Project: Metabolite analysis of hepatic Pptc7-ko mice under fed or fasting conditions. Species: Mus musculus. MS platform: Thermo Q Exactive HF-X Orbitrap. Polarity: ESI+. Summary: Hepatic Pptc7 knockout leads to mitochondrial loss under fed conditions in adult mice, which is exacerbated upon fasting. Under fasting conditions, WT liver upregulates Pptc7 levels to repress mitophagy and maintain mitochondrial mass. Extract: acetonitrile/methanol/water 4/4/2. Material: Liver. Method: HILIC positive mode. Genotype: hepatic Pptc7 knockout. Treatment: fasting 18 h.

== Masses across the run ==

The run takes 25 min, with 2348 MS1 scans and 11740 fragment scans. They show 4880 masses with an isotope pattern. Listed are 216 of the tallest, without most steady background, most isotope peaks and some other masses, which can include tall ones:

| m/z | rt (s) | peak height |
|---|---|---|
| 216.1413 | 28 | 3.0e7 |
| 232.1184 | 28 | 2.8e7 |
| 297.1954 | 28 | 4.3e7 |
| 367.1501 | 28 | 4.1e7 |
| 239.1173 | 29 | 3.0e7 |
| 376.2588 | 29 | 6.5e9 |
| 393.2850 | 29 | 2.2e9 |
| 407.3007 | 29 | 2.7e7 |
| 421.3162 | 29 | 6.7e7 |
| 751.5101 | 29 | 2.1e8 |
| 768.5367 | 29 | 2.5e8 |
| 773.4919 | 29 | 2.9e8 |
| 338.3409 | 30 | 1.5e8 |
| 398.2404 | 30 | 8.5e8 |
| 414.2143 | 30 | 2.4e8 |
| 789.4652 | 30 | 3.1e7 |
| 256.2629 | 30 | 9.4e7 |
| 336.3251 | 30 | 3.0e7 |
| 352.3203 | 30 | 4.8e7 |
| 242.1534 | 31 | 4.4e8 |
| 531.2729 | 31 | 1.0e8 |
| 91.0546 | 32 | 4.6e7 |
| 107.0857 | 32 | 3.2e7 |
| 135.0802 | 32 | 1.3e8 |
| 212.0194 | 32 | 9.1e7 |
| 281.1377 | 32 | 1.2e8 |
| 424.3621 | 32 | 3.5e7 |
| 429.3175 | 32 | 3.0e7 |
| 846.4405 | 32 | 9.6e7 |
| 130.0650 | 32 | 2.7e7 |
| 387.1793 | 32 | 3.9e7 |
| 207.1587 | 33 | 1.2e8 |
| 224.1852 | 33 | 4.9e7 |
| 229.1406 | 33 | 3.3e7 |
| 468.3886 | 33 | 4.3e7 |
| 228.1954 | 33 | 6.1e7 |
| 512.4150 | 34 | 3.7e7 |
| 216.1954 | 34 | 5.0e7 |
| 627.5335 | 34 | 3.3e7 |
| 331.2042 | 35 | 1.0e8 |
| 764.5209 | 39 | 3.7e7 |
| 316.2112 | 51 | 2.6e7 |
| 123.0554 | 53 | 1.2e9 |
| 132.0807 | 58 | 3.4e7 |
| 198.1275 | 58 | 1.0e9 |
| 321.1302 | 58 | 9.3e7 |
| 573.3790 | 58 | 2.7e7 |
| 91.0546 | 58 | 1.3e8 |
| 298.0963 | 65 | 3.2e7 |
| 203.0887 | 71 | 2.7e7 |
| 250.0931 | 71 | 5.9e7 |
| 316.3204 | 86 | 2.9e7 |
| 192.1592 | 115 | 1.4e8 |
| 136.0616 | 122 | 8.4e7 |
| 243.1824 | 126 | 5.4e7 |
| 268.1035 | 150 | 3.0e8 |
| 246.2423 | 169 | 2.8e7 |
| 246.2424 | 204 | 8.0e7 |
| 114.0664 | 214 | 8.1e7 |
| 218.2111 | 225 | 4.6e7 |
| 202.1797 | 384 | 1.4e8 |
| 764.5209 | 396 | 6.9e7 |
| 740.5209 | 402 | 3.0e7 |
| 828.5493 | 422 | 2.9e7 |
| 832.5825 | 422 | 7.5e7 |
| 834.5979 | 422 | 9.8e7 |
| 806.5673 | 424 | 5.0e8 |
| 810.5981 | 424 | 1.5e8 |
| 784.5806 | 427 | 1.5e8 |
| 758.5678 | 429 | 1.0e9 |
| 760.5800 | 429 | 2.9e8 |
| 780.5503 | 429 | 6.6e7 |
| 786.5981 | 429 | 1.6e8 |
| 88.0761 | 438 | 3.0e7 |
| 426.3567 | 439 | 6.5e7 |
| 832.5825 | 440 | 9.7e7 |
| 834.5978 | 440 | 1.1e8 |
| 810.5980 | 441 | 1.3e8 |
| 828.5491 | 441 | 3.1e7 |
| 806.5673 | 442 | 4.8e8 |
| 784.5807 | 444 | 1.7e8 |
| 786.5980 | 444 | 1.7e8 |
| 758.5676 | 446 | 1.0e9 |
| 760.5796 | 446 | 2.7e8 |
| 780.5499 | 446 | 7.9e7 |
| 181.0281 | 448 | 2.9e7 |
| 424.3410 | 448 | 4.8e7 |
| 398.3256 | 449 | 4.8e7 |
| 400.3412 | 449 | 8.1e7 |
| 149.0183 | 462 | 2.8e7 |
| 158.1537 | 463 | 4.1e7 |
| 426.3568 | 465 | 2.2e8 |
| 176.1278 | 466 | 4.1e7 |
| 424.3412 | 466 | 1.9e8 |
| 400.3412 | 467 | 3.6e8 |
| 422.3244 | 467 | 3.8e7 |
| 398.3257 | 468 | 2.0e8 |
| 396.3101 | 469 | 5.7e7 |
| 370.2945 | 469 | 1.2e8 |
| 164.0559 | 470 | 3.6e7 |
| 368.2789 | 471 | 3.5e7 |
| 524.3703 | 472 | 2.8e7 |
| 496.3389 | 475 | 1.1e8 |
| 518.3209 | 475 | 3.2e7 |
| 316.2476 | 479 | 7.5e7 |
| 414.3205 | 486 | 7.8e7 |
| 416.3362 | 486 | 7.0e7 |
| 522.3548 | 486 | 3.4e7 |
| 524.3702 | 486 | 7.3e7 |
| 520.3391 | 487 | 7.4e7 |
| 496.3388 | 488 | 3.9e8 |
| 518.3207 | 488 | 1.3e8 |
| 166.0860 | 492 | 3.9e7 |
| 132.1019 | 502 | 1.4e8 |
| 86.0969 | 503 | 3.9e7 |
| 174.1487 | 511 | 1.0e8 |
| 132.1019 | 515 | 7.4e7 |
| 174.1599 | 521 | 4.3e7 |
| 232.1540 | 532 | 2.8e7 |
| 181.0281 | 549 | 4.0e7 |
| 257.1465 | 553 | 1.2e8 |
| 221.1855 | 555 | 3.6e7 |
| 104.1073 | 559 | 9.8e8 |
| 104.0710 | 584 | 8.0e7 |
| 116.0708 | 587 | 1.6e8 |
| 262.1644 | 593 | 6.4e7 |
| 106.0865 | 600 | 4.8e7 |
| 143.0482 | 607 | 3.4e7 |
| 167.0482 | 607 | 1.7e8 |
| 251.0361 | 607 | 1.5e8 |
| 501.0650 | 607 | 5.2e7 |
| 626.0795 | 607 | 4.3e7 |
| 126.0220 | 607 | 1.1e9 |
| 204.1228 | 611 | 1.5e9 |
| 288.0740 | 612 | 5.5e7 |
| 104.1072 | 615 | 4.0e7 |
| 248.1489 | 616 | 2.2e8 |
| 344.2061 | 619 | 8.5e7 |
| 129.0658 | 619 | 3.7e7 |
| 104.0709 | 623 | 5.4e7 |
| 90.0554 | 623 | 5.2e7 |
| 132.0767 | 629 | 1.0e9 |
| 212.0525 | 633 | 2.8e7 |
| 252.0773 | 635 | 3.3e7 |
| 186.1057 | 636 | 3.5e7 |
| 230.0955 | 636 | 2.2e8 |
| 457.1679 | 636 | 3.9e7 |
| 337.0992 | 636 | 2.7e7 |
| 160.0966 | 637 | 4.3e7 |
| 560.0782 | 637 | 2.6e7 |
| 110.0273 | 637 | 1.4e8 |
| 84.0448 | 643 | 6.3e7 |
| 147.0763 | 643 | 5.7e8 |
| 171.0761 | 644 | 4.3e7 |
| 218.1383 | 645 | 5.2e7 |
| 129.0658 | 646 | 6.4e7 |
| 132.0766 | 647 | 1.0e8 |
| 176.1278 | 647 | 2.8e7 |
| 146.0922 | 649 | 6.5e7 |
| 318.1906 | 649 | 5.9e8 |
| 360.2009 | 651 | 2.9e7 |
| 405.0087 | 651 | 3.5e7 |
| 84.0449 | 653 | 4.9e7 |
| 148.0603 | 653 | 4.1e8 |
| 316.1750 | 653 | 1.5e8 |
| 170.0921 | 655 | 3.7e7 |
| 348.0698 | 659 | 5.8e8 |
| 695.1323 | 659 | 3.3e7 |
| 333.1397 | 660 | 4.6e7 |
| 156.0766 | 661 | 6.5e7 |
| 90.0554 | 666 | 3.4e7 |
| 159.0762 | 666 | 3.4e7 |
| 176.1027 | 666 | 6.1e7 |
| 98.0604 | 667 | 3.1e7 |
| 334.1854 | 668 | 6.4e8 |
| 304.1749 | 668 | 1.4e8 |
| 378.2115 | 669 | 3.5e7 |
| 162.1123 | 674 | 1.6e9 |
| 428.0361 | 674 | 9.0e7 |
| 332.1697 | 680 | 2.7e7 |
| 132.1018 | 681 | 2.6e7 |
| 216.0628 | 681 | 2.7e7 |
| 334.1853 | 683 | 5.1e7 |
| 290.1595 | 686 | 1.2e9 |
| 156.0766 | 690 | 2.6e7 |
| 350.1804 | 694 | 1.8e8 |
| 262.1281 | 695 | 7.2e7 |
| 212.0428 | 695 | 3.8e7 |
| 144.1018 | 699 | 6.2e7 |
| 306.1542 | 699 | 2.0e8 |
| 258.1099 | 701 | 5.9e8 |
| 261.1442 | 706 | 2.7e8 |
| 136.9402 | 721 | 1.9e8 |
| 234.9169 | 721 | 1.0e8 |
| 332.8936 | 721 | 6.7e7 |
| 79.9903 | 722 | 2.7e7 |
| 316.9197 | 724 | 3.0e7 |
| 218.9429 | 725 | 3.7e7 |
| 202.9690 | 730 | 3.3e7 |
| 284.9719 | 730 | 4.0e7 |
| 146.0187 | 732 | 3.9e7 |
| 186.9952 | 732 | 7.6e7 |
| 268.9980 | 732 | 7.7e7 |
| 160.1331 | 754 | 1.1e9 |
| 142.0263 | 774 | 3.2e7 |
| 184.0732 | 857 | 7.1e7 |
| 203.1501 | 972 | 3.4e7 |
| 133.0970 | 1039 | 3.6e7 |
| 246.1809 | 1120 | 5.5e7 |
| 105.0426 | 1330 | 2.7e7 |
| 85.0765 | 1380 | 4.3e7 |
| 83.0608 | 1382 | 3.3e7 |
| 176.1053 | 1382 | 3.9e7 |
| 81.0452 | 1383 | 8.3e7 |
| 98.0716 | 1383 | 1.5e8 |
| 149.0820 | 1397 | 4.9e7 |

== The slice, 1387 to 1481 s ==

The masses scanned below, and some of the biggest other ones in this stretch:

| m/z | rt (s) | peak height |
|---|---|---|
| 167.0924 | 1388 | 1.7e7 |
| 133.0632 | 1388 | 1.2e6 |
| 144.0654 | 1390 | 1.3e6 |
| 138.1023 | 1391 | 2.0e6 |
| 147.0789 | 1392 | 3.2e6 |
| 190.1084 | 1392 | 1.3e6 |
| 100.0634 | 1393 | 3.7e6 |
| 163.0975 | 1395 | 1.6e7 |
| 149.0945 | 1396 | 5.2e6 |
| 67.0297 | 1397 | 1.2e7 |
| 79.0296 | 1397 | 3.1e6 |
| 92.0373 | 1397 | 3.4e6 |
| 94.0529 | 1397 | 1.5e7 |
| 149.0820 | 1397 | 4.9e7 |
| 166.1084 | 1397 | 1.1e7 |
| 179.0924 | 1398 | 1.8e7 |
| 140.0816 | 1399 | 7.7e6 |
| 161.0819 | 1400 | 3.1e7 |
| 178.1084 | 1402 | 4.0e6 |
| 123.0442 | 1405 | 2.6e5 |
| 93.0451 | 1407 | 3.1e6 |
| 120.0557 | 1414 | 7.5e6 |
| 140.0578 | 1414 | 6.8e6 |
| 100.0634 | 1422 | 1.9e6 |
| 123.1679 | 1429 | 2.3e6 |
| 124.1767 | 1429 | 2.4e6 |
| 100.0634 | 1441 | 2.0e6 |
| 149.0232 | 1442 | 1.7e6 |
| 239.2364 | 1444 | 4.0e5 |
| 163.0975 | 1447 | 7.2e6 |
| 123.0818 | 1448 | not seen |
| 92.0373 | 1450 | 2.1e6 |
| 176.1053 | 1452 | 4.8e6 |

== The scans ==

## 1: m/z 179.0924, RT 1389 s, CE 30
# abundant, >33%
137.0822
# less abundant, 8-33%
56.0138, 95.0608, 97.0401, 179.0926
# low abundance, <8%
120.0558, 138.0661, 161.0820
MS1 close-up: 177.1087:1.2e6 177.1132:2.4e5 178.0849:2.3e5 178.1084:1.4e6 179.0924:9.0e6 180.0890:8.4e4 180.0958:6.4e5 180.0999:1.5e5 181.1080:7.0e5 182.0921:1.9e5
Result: Assigned ions: 137.0822 C6H9N4+, 95.0608 C5H7N2+. The ion is C8H11N4O+. Estimated probability 1.00.

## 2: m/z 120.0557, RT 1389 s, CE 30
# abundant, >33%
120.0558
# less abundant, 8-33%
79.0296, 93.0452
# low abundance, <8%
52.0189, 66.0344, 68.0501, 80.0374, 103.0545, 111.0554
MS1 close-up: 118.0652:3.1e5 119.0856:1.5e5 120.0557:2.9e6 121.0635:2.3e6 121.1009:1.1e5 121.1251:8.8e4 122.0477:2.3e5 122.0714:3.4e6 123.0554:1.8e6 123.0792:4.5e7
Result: Fragments: 93.0452 C5H5N2+, 79.0296 C4H3N2+, 52.0189 C3H2N+. The ion is C6H6N3+. Estimated probability 1.00.

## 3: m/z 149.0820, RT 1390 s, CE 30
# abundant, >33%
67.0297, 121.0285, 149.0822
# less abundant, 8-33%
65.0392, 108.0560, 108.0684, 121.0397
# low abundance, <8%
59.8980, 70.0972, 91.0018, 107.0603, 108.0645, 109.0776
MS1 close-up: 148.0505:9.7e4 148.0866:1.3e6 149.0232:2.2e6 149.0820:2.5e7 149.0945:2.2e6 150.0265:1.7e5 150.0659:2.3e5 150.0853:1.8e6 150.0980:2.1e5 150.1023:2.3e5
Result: The ion is C7H9N4+. Estimated probability 0.98.
Structure candidates for C7H8N4 [M+H]+, most likely first: (2,6-dimethylpyrimidin-4-yl)cyanamide, Cc1cc(NC#N)nc(C)n1, p=0.40 | 5,7-dimethyl-[1,2,4]triazolo[1,5-a]pyrimidine, Cc1cc(C)n2ncnc2n1, p=0.08 | (4,6-Dimethylpyrimidin-2-yl)cyanamide, Cc1cc(C)nc(NC#N)n1, p=0.06 | something else, p=0.46

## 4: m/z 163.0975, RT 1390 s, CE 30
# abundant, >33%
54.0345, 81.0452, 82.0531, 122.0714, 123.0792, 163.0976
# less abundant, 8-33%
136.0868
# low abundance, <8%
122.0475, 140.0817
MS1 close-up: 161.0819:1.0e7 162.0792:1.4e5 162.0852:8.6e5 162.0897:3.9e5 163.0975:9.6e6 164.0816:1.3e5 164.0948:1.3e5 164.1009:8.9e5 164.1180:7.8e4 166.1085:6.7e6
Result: Assigned ions: 136.0868 C7H10N3+, 122.0714 C6H8N3+, 81.0452 C4H5N2+, 54.0345 C3H4N+. The ion is C8H11N4+. Estimated probability 1.00.

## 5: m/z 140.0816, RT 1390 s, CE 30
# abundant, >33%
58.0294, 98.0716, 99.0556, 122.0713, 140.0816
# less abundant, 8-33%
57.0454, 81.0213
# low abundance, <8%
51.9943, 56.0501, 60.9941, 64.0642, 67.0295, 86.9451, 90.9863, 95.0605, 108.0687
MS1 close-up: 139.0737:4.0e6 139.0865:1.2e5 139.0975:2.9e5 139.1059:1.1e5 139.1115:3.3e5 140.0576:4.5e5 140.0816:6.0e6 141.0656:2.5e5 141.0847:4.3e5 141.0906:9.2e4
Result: The ion is C6H10N3O+. Estimated probability 1.00.

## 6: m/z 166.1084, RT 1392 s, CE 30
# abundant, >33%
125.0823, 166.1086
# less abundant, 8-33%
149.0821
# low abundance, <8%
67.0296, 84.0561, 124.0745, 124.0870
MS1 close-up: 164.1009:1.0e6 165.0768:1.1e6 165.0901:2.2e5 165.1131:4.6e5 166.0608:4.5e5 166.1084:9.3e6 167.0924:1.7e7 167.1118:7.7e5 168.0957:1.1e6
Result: The ion is C7H12N5+. Estimated probability 1.00.

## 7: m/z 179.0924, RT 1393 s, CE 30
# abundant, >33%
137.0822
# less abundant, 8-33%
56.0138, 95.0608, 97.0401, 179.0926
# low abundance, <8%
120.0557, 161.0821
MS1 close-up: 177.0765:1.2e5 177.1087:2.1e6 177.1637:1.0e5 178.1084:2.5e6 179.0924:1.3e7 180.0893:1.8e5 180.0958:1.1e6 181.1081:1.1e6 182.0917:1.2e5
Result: Assigned ions: 137.0822 C6H9N4+, 97.0401 C4H5N2O+, 95.0608 C5H7N2+, 56.0138 C2H2NO+. The ion is C8H11N4O+. Estimated probability 1.00.

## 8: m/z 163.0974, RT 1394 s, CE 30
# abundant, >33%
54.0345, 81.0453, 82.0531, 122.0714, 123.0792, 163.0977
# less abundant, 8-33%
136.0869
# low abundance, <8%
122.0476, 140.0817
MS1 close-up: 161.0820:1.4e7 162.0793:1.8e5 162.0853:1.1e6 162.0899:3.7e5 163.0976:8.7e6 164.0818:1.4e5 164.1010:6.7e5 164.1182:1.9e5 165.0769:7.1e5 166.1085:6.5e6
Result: The ion is C8H11N4+. Estimated probability 1.00.

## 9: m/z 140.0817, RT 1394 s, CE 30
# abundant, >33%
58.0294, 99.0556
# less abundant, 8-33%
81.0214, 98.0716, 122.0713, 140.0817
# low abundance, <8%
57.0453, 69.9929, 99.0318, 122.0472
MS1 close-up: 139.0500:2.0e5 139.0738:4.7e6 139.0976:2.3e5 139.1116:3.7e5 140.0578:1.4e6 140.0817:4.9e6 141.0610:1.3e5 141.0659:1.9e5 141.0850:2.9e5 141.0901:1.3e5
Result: Fragment formulas: 122.0713 C6H8N3+, 99.0556 C4H7N2O+, 98.0716 C4H8N3+, 58.0294 C2H4NO+. The ion is C6H10N3O+. Estimated probability 0.99.

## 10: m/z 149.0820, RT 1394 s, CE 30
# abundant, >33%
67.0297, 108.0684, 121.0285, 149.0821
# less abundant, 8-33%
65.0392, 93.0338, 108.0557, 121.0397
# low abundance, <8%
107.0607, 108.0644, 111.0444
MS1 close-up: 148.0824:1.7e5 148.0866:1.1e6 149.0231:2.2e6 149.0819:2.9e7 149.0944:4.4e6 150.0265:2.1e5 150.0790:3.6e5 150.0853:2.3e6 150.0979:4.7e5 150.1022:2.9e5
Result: The ion is C7H9N4+. Estimated probability 0.98.
Structure candidates for C7H8N4 [M+H]+, most likely first: (2,6-dimethylpyrimidin-4-yl)cyanamide, Cc1cc(NC#N)nc(C)n1, p=0.40 | 5,7-dimethyl-[1,2,4]triazolo[1,5-a]pyrimidine, Cc1cc(C)n2ncnc2n1, p=0.08 | (4,6-Dimethylpyrimidin-2-yl)cyanamide, Cc1cc(C)nc(NC#N)n1, p=0.06 | something else, p=0.46

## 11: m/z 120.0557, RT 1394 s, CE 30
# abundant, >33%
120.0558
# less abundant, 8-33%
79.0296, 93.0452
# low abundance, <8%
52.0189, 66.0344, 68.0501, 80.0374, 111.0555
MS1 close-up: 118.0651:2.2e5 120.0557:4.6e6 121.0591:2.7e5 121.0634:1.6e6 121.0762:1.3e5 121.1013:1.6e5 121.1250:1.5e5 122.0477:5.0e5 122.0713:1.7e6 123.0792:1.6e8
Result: Assigned ions: 93.0452 C5H5N2+, 79.0296 C4H3N2+, 66.0344 C4H4N+, 52.0189 C3H2N+. The ion is C6H6N3+. Estimated probability 1.00.

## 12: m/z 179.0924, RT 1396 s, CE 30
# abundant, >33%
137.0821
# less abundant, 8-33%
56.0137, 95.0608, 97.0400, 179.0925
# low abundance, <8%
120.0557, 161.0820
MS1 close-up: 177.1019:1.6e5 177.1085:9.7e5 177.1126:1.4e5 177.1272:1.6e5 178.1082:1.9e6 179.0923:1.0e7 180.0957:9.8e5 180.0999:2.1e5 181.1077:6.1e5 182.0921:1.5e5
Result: The ion is C8H11N4O+. Estimated probability 1.00.

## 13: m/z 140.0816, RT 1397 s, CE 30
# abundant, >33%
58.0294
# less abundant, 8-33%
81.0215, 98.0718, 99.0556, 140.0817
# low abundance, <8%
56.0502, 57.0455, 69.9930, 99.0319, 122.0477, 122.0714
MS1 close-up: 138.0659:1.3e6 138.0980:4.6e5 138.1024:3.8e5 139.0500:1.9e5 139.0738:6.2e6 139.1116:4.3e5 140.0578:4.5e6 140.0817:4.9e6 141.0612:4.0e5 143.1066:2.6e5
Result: Fragment formulas: 122.0714 C6H8N3+, 99.0556 C4H7N2O+, 98.0718 C4H8N3+, 58.0294 C2H4NO+. The ion is C6H10N3O+. Estimated probability 0.99.

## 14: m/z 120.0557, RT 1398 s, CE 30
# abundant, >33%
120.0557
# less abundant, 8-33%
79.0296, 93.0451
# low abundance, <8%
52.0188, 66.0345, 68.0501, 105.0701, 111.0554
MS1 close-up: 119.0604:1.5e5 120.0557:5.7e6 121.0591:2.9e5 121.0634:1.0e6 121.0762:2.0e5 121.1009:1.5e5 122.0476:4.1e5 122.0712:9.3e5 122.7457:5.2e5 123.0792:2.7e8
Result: Assigned product ions: 93.0451 C5H5N2+, 79.0296 C4H3N2+, 52.0188 C3H2N+. The ion is C6H6N3+. Estimated probability 1.00.

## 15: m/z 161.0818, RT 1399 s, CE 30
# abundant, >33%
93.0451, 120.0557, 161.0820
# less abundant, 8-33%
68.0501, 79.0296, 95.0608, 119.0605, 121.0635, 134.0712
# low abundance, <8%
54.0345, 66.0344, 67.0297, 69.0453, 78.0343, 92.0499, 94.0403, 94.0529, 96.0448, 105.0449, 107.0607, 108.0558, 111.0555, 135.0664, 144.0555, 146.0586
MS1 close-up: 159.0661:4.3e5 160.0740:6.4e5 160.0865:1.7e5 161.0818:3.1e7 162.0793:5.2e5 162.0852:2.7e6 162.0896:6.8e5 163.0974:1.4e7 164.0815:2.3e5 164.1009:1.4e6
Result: Fragment formulas: 134.0712 C7H8N3+, 120.0557 C6H6N3+, 119.0605 C7H7N2+, 93.0451 C5H5N2+, 79.0296 C4H3N2+, 68.0501 C4H6N+. The ion is C8H9N4+. Estimated probability 1.00.

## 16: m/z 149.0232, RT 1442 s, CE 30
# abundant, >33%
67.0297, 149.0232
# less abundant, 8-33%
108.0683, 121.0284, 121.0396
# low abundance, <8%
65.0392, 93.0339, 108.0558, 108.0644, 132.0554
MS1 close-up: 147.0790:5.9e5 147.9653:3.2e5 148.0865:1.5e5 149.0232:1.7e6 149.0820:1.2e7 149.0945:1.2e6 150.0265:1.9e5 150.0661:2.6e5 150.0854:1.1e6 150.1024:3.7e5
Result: Best ion formula, uncertain: C8H5O3+. The spectrum may be mixed.

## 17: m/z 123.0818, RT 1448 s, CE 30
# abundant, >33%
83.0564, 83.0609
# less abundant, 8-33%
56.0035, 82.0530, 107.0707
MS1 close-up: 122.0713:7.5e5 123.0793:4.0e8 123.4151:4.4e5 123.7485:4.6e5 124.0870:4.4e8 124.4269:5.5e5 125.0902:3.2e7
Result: Unassigned.

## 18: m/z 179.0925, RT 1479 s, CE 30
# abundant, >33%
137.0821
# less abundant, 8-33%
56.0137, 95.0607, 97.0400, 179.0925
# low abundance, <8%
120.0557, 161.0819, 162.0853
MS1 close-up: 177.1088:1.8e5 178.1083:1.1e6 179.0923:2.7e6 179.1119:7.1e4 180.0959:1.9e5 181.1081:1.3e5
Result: Peaks explained: 161.0819 C8H9N4+, 137.0821 C6H9N4+, 97.0400 C4H5N2O+, 95.0607 C5H7N2+, 56.0137 C2H2NO+. The ion is C8H11N4O+. Estimated probability 1.00.

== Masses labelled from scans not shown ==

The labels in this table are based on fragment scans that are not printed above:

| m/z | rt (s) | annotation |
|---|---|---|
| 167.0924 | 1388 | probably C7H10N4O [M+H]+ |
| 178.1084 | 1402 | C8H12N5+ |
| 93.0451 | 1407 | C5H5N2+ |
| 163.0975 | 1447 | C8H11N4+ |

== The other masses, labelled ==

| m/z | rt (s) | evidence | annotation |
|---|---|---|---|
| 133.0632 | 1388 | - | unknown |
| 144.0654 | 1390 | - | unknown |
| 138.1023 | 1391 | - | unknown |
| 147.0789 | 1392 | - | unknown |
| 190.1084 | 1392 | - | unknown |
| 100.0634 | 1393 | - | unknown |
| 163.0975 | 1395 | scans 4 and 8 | C8H11N4+ |
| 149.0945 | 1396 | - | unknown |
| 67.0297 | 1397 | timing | probably an in-source fragment of the molecule that gives 149.0820 (C7H9N4+) |
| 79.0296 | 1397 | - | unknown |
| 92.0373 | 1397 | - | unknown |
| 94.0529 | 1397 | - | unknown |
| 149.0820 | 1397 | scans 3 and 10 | C7H9N4+ |
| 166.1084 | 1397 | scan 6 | C7H12N5+ |
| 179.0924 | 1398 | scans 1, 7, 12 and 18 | C8H11N4O+ |
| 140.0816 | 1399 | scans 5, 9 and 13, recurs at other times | C6H10N3O+ (perhaps background, or a peak's tail) |
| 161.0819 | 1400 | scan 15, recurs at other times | C8H9N4+ (perhaps background, or a peak's tail) |
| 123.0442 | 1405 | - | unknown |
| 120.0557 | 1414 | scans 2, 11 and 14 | C6H6N3+ |
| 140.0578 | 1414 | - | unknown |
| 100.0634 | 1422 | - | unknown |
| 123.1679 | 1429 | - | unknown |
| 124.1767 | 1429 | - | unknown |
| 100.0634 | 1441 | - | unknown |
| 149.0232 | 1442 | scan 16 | tentatively C8H5O3+ (the spectrum may be mixed) |
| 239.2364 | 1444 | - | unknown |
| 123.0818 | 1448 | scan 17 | unknown |
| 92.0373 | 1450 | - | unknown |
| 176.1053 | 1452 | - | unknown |